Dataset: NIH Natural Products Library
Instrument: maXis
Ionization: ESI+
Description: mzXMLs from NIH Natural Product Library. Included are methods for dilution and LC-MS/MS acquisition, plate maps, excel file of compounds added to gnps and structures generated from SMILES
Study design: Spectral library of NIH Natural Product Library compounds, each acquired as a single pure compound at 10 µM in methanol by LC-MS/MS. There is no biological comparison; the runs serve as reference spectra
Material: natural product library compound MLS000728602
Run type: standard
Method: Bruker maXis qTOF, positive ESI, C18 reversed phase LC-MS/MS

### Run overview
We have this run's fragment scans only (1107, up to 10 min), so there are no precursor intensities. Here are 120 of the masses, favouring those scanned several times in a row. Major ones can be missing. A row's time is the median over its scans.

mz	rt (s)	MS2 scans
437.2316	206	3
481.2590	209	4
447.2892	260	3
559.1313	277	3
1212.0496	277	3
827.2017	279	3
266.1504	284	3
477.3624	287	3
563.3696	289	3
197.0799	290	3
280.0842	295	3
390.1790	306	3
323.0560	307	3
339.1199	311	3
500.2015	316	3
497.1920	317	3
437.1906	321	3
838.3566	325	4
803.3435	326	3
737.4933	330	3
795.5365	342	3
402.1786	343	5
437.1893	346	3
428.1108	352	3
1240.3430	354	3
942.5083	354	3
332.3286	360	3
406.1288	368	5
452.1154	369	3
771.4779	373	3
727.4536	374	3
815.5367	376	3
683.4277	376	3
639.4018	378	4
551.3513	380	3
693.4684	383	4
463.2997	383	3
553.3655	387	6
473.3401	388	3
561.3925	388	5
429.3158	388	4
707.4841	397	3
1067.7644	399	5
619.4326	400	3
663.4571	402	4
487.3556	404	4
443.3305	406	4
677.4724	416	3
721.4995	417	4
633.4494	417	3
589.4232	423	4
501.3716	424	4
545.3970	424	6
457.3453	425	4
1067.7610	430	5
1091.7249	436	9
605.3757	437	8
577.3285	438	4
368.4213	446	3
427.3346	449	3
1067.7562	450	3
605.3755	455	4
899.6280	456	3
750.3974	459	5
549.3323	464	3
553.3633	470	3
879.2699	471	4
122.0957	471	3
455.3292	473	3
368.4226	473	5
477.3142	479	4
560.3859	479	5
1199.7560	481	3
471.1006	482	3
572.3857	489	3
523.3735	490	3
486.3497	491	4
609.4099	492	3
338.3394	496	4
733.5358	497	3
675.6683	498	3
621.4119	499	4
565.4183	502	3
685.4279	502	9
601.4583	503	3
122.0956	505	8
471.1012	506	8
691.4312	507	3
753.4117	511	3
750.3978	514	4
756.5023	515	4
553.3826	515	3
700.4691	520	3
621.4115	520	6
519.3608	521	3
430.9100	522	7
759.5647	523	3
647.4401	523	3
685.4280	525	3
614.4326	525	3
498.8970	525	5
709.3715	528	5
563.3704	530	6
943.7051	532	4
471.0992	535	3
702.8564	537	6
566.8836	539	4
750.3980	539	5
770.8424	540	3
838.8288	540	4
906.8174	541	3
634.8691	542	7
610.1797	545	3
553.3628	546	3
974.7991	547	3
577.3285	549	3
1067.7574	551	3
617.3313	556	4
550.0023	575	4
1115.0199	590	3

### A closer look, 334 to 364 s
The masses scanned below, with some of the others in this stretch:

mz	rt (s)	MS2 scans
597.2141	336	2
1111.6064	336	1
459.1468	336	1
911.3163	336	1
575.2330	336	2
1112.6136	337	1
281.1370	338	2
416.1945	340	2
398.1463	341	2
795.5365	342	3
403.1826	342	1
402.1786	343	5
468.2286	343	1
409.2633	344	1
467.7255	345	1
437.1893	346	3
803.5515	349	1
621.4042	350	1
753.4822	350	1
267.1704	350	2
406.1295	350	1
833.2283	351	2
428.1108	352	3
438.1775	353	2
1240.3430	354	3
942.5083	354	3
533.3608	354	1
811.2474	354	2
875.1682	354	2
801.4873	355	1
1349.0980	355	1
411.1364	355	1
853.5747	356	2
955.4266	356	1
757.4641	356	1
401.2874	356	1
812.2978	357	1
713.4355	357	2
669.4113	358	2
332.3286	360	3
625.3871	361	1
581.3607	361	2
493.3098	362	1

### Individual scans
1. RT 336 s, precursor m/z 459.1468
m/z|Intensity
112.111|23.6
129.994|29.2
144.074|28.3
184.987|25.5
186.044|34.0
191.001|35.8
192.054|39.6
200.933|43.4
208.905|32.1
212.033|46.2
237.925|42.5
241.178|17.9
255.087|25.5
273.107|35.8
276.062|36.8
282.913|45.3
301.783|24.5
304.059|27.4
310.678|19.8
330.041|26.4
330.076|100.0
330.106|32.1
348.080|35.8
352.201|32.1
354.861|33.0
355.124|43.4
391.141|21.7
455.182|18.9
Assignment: Neutral losses: C5H7NO3 to 330.106. Low-mass fragments fit 112.111 C7H14N+. No formula scored well. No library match.

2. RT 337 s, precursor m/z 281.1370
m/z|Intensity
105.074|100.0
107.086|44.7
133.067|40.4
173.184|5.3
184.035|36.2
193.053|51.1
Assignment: Best ion formula, uncertain: C15H21O5+. Much of the strong signal is not assigned to this ion.

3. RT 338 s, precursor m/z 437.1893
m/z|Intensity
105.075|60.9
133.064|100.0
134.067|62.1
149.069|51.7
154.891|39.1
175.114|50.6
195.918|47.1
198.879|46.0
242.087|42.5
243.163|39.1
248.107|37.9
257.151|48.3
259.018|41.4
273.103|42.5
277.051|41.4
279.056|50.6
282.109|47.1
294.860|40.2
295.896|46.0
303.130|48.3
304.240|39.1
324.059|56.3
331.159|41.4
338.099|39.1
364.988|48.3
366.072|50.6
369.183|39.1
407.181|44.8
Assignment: Best ion formula, uncertain: C24H30NaO6+. This ion alone may not settle the call. Much of the strong signal is not assigned to this ion.

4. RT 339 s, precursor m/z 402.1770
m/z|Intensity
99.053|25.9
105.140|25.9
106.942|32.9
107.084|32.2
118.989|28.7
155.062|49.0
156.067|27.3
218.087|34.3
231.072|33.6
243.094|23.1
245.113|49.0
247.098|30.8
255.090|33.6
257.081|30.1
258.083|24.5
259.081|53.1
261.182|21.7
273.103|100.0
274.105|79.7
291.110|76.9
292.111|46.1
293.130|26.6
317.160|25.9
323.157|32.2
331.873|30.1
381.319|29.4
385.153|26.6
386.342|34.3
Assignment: Best ion formula, uncertain: C24H24N3O3+. A better scan would help confirm this. Much of the strong signal is not assigned to this ion.

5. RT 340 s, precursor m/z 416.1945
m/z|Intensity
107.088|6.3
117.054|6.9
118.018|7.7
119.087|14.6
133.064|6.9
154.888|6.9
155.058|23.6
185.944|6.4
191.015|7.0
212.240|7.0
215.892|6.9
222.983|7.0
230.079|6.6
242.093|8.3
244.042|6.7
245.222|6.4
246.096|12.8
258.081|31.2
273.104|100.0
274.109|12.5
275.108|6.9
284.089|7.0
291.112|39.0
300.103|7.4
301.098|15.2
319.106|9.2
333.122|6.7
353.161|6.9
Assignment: Ion C25H26N3O3+, likely [M+H]+ of C25H25N3O3; structure open. Confidence 0.75.
Peak assignments: 333.122: C20H17N2O3+; 319.106: C19H15N2O3+; 301.098: C19H13N2O2+; 300.103: C20H14NO2+; 291.112: C18H15N2O2+; 273.104: C18H13N2O+; 242.093: C13H12N3O2+; 133.064: C9H9O+; 119.087: C9H11+
Possible structures for C25H25N3O3 [M+H]+ (probability): 20% CCOc1ccccc1-c1nc(C(=O)NCC2CCCO2)cc2c1[nH]c1ccccc12; 80% other

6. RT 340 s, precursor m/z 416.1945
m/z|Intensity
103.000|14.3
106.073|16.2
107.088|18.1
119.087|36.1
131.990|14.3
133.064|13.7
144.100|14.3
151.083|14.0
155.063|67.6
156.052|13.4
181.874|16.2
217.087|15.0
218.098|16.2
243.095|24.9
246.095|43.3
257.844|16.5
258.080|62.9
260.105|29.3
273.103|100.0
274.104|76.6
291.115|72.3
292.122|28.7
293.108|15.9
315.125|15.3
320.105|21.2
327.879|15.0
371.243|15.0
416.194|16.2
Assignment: Ion C25H26N3O3+, likely [M+H]+ of C25H25N3O3; structure open. Confidence 0.81.
Peak assignments: 416.194: C25H26N3O3+ (precursor); 273.103: C18H13N2O+; 243.095: C17H11N2+; 218.098: C16H12N+; 217.087: C13H13O3+; 133.064: C9H9O+; 119.087: C9H11+

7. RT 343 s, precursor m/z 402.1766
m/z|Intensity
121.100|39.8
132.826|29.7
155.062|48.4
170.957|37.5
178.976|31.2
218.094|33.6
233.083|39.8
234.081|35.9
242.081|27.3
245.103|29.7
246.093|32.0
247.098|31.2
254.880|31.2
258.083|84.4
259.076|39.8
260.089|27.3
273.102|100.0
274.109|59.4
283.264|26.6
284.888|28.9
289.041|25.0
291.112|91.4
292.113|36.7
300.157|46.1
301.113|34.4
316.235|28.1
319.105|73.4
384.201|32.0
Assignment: Ion C24H24N3O3+, likely [M+H]+ of C24H23N3O3; structure open. A better scan would help confirm this. Confidence 0.77.
Peak assignments: 319.105: C19H15N2O3+; 291.112: C18H15N2O2+; 273.102: C18H13N2O+; 259.076: C18H11O2+; 246.093: C17H12NO+; 242.081: C14H12NO3+; 218.094: C11H12N3O2+; 155.062: C10H7N2+; 121.100: C9H13+
Possible structures for C24H23N3O3 [M+H]+ (probability): 11% COc1cccc(-c2[nH]c(C(=O)NCC3CCCO3)cc3c4ccccc4nc2-3)c1; 10% COc1ccccc1-c1nc(C(=O)NCC2CCCO2)cc2c1[nH]c1ccccc12; 7% COc1ccccc1-c1[nH]c(C(=O)NCC2CCCO2)cc2c3ccccc3nc1-2; 7% COc1cccc(-c2nc(C(=O)NCC3CCCO3)cc3c2[nH]c2ccccc23)c1; 5% COc1ccc(-c2[nH]c(C(=O)NCC3CCCO3)cc3c4ccccc4nc2-3)cc1; 60% other

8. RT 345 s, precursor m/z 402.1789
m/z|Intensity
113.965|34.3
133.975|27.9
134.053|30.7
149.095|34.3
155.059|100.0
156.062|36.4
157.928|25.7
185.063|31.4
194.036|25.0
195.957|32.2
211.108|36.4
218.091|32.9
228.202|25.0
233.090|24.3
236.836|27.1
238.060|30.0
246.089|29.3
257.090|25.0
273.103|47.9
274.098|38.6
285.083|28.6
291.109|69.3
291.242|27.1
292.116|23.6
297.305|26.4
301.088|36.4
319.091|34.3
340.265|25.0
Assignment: Best ion formula, uncertain: C24H24N3O3+. A better scan would help confirm this. Much of the strong signal is not assigned to this ion.

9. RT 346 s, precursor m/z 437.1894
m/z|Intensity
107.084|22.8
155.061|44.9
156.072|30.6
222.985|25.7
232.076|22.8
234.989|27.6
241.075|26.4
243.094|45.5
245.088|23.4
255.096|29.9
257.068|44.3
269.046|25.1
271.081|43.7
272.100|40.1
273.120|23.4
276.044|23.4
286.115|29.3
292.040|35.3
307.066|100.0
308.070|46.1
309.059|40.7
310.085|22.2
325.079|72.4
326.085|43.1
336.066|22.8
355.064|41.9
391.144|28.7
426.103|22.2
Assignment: Best ion formula, uncertain: C24H30NaO6+. This ion alone may not settle the call. Much of the strong signal is not assigned to this ion.

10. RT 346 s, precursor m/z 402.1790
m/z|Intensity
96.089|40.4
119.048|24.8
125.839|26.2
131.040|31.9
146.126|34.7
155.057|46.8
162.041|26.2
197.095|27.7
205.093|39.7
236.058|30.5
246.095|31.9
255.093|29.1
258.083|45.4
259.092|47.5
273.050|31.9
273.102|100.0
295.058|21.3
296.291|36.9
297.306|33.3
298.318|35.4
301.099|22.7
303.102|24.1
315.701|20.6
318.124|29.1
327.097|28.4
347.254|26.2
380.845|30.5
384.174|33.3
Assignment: Best ion formula, uncertain: C24H24N3O3+. Much of the strong signal is not assigned to this ion.

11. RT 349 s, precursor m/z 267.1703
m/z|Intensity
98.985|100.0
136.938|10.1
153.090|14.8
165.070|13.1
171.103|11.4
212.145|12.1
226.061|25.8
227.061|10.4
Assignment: Best ion formula, uncertain: C12H28O4P+. Confidence 0.51.
Peak assignments: 165.070: C6H14O3P+; 98.985: H4O4P+

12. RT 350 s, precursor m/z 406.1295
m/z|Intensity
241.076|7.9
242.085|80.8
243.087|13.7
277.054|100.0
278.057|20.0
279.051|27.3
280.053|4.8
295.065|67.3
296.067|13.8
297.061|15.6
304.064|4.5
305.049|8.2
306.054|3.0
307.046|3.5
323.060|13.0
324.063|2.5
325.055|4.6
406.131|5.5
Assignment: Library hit: O=C(NCC1CCCO1)c1cc2c([nH]c3ccccc32)c(-c2cccc(Cl)c2)n1; C23H20ClN3O2; [M+H]+.
Peak assignments: 406.131: C23H21ClN3O2+ (precursor); 325.055: C21H10ClN2+; 305.049: C18H10ClN2O+ (piece *C(=O)c1cc2c([nH]c3ccccc32)c(-c2cccc(Cl)c2)n1); 304.064: C18H11ClN3+; 295.065: C17H12ClN2O+; 277.054: C17H10ClN2+ (piece *c1cc2c([nH]c3ccccc32)c(-c2cccc(Cl)c2)n1)

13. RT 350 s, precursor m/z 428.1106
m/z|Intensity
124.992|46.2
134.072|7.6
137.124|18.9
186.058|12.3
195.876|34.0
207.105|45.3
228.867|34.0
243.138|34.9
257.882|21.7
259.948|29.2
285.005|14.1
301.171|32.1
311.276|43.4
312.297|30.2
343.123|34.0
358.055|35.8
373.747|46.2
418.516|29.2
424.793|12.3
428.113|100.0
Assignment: Elutes with scan 12, and the two masses fit one molecule, C23H20ClN3O2, as [M+H]+ there and [M+Na]+ here. The ion is then C23H20ClN3NaO2+.

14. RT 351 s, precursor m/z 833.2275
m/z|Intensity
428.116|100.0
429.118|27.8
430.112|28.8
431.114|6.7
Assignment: Comes out with scan 12, and together they fit one molecule, C23H20ClN3O2, as [M+H]+ there and [2M+Na]+ here. That would make the ion C46H40Cl2N6NaO4+.

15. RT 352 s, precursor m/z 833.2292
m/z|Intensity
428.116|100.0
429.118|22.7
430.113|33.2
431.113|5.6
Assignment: Elutes with scan 12, and together they fit one molecule, C23H20ClN3O2, as [M+H]+ there and [2M+Na]+ here. The ion is then C46H40Cl2N6NaO4+.

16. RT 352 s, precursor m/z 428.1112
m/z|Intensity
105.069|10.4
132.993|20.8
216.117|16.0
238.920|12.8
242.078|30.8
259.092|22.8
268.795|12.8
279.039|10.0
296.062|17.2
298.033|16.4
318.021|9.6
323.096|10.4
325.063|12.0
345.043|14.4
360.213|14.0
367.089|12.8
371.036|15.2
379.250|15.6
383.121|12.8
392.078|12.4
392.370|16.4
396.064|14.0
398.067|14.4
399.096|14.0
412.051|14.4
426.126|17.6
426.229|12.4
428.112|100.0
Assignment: Elutes with scan 12, and the two masses fit one molecule, C23H20ClN3O2, as [M+H]+ there and [M+Na]+ here. That would make the ion C23H20ClN3NaO2+.

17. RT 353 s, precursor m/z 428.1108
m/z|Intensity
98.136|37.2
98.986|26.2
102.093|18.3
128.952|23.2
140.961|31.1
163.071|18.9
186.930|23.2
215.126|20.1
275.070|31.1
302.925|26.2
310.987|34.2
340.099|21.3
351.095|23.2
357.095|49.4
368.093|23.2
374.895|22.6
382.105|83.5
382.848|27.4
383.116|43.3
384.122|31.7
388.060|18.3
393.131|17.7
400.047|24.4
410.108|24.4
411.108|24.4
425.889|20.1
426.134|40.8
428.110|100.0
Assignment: Appears at about the same time as scan 12, and the two masses fit one molecule, C23H20ClN3O2, as [M+H]+ there and [M+Na]+ here. [M+Na]+ of C23H20ClN3O2; a weak lead is O=C(NCC1CCCO1)c1cc2c([nH]c3ccccc32)c(-c2cccc(Cl)c2)n1 or something close to it. This ion alone may not settle the call. Confidence 0.64.
Peak assignments: 410.108: C23H18ClN3NaO+; 384.122: C22H20ClN3Na+; 382.105: C22H18ClN3Na+; 368.093: C21H16ClN3Na+; 102.093: C5H12NO+

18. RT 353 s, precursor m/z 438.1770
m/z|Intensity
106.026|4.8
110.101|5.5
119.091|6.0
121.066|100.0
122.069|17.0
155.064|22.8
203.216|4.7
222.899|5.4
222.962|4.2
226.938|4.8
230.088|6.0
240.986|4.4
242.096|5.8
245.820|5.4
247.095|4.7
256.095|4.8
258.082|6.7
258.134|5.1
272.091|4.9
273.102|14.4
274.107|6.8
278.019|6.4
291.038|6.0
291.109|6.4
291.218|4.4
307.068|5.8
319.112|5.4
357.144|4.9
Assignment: No formula scored well. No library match.

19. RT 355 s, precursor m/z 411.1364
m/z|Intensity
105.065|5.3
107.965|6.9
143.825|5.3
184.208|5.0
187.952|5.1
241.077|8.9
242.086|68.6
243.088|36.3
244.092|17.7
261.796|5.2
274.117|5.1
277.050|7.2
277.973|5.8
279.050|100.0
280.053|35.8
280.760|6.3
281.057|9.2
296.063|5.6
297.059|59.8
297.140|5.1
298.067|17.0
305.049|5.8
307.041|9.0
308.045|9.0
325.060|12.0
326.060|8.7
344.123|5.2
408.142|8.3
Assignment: Low-mass fragments fit 105.065 C3H9N2O2+. Tentative formulas, best first: C22H23N2O4S+, score 0.15. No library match.

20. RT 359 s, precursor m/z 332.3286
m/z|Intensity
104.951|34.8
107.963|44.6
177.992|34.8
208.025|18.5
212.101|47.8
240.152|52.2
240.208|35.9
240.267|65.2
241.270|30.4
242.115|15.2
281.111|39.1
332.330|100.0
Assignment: [M]+ of C23H42N; a weak lead is Benzyl-dimethyl-tetradecylammonium, CCCCCCCCCCCCCC[N+](C)(C)Cc1ccccc1 or something close to it. Much of the strong signal is not assigned to this ion.

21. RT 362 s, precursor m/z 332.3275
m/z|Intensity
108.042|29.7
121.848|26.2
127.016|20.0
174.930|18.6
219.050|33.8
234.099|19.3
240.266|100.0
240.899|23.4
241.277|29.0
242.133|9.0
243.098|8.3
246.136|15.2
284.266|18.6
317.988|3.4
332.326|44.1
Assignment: Composition C23H42N+; not identified further. A better scan would help confirm this. Much of the strong signal is not assigned to this ion.

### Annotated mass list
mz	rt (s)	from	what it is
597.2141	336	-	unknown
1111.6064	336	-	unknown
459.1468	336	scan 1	unknown
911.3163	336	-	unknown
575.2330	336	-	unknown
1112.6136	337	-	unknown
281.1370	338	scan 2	tentatively C15H21O5+ (the spectrum may be mixed)
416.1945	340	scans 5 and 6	probably C25H25N3O3 [M+H]+
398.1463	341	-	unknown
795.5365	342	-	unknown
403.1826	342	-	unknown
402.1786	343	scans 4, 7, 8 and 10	probably C24H23N3O3 [M+H]+
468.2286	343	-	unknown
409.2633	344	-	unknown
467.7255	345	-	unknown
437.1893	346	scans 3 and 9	tentatively C24H30NaO6+ (the spectrum may be mixed)
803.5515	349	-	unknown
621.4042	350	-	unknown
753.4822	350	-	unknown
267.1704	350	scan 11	tentatively C12H28O4P+
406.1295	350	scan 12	putatively O=C(NCC1CCCO1)c1cc2c([nH]c3ccccc32)c(-c2cccc(Cl)c2)n1, C23H20ClN3O2 [M+H]+
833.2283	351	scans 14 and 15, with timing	probably [2M+Na]+ of the molecule that gives 406.1295 (C23H20ClN3O2)
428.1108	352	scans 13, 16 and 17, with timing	probably [M+Na]+ of the molecule that gives 406.1295 (C23H20ClN3O2)
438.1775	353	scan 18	unknown
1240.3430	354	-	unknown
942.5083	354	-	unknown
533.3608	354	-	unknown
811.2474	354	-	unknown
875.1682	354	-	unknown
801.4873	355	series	probably a PEG-type polymer or detergent, in a series with steps of C2H4O
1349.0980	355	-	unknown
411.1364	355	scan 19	unknown
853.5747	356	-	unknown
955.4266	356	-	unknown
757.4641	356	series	probably a PEG-type polymer or detergent, in a series with steps of C2H4O
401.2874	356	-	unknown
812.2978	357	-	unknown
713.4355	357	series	probably a PEG-type polymer or detergent, in a series with steps of C2H4O
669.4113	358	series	probably a PEG-type polymer or detergent, in a series with steps of C2H4O
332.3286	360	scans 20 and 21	tentatively Benzyl-dimethyl-tetradecylammonium or an isomer, C23H42N [M]+ (the spectrum may be mixed), usually a lab contaminant
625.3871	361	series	probably a PEG-type polymer or detergent, in a series with steps of C2H4O
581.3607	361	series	probably a PEG-type polymer or detergent, in a series with steps of C2H4O
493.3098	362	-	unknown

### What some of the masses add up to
- At 350 s, 3 masses probably come from one molecule, putatively O=C(NCC1CCCO1)c1cc2c([nH]c3ccccc32)c(-c2cccc(Cl)c2)n1 (C23H20ClN3O2): 406.1295 [M+H]+, 428.1108 [M+Na]+ and 833.2283 [2M+Na]+.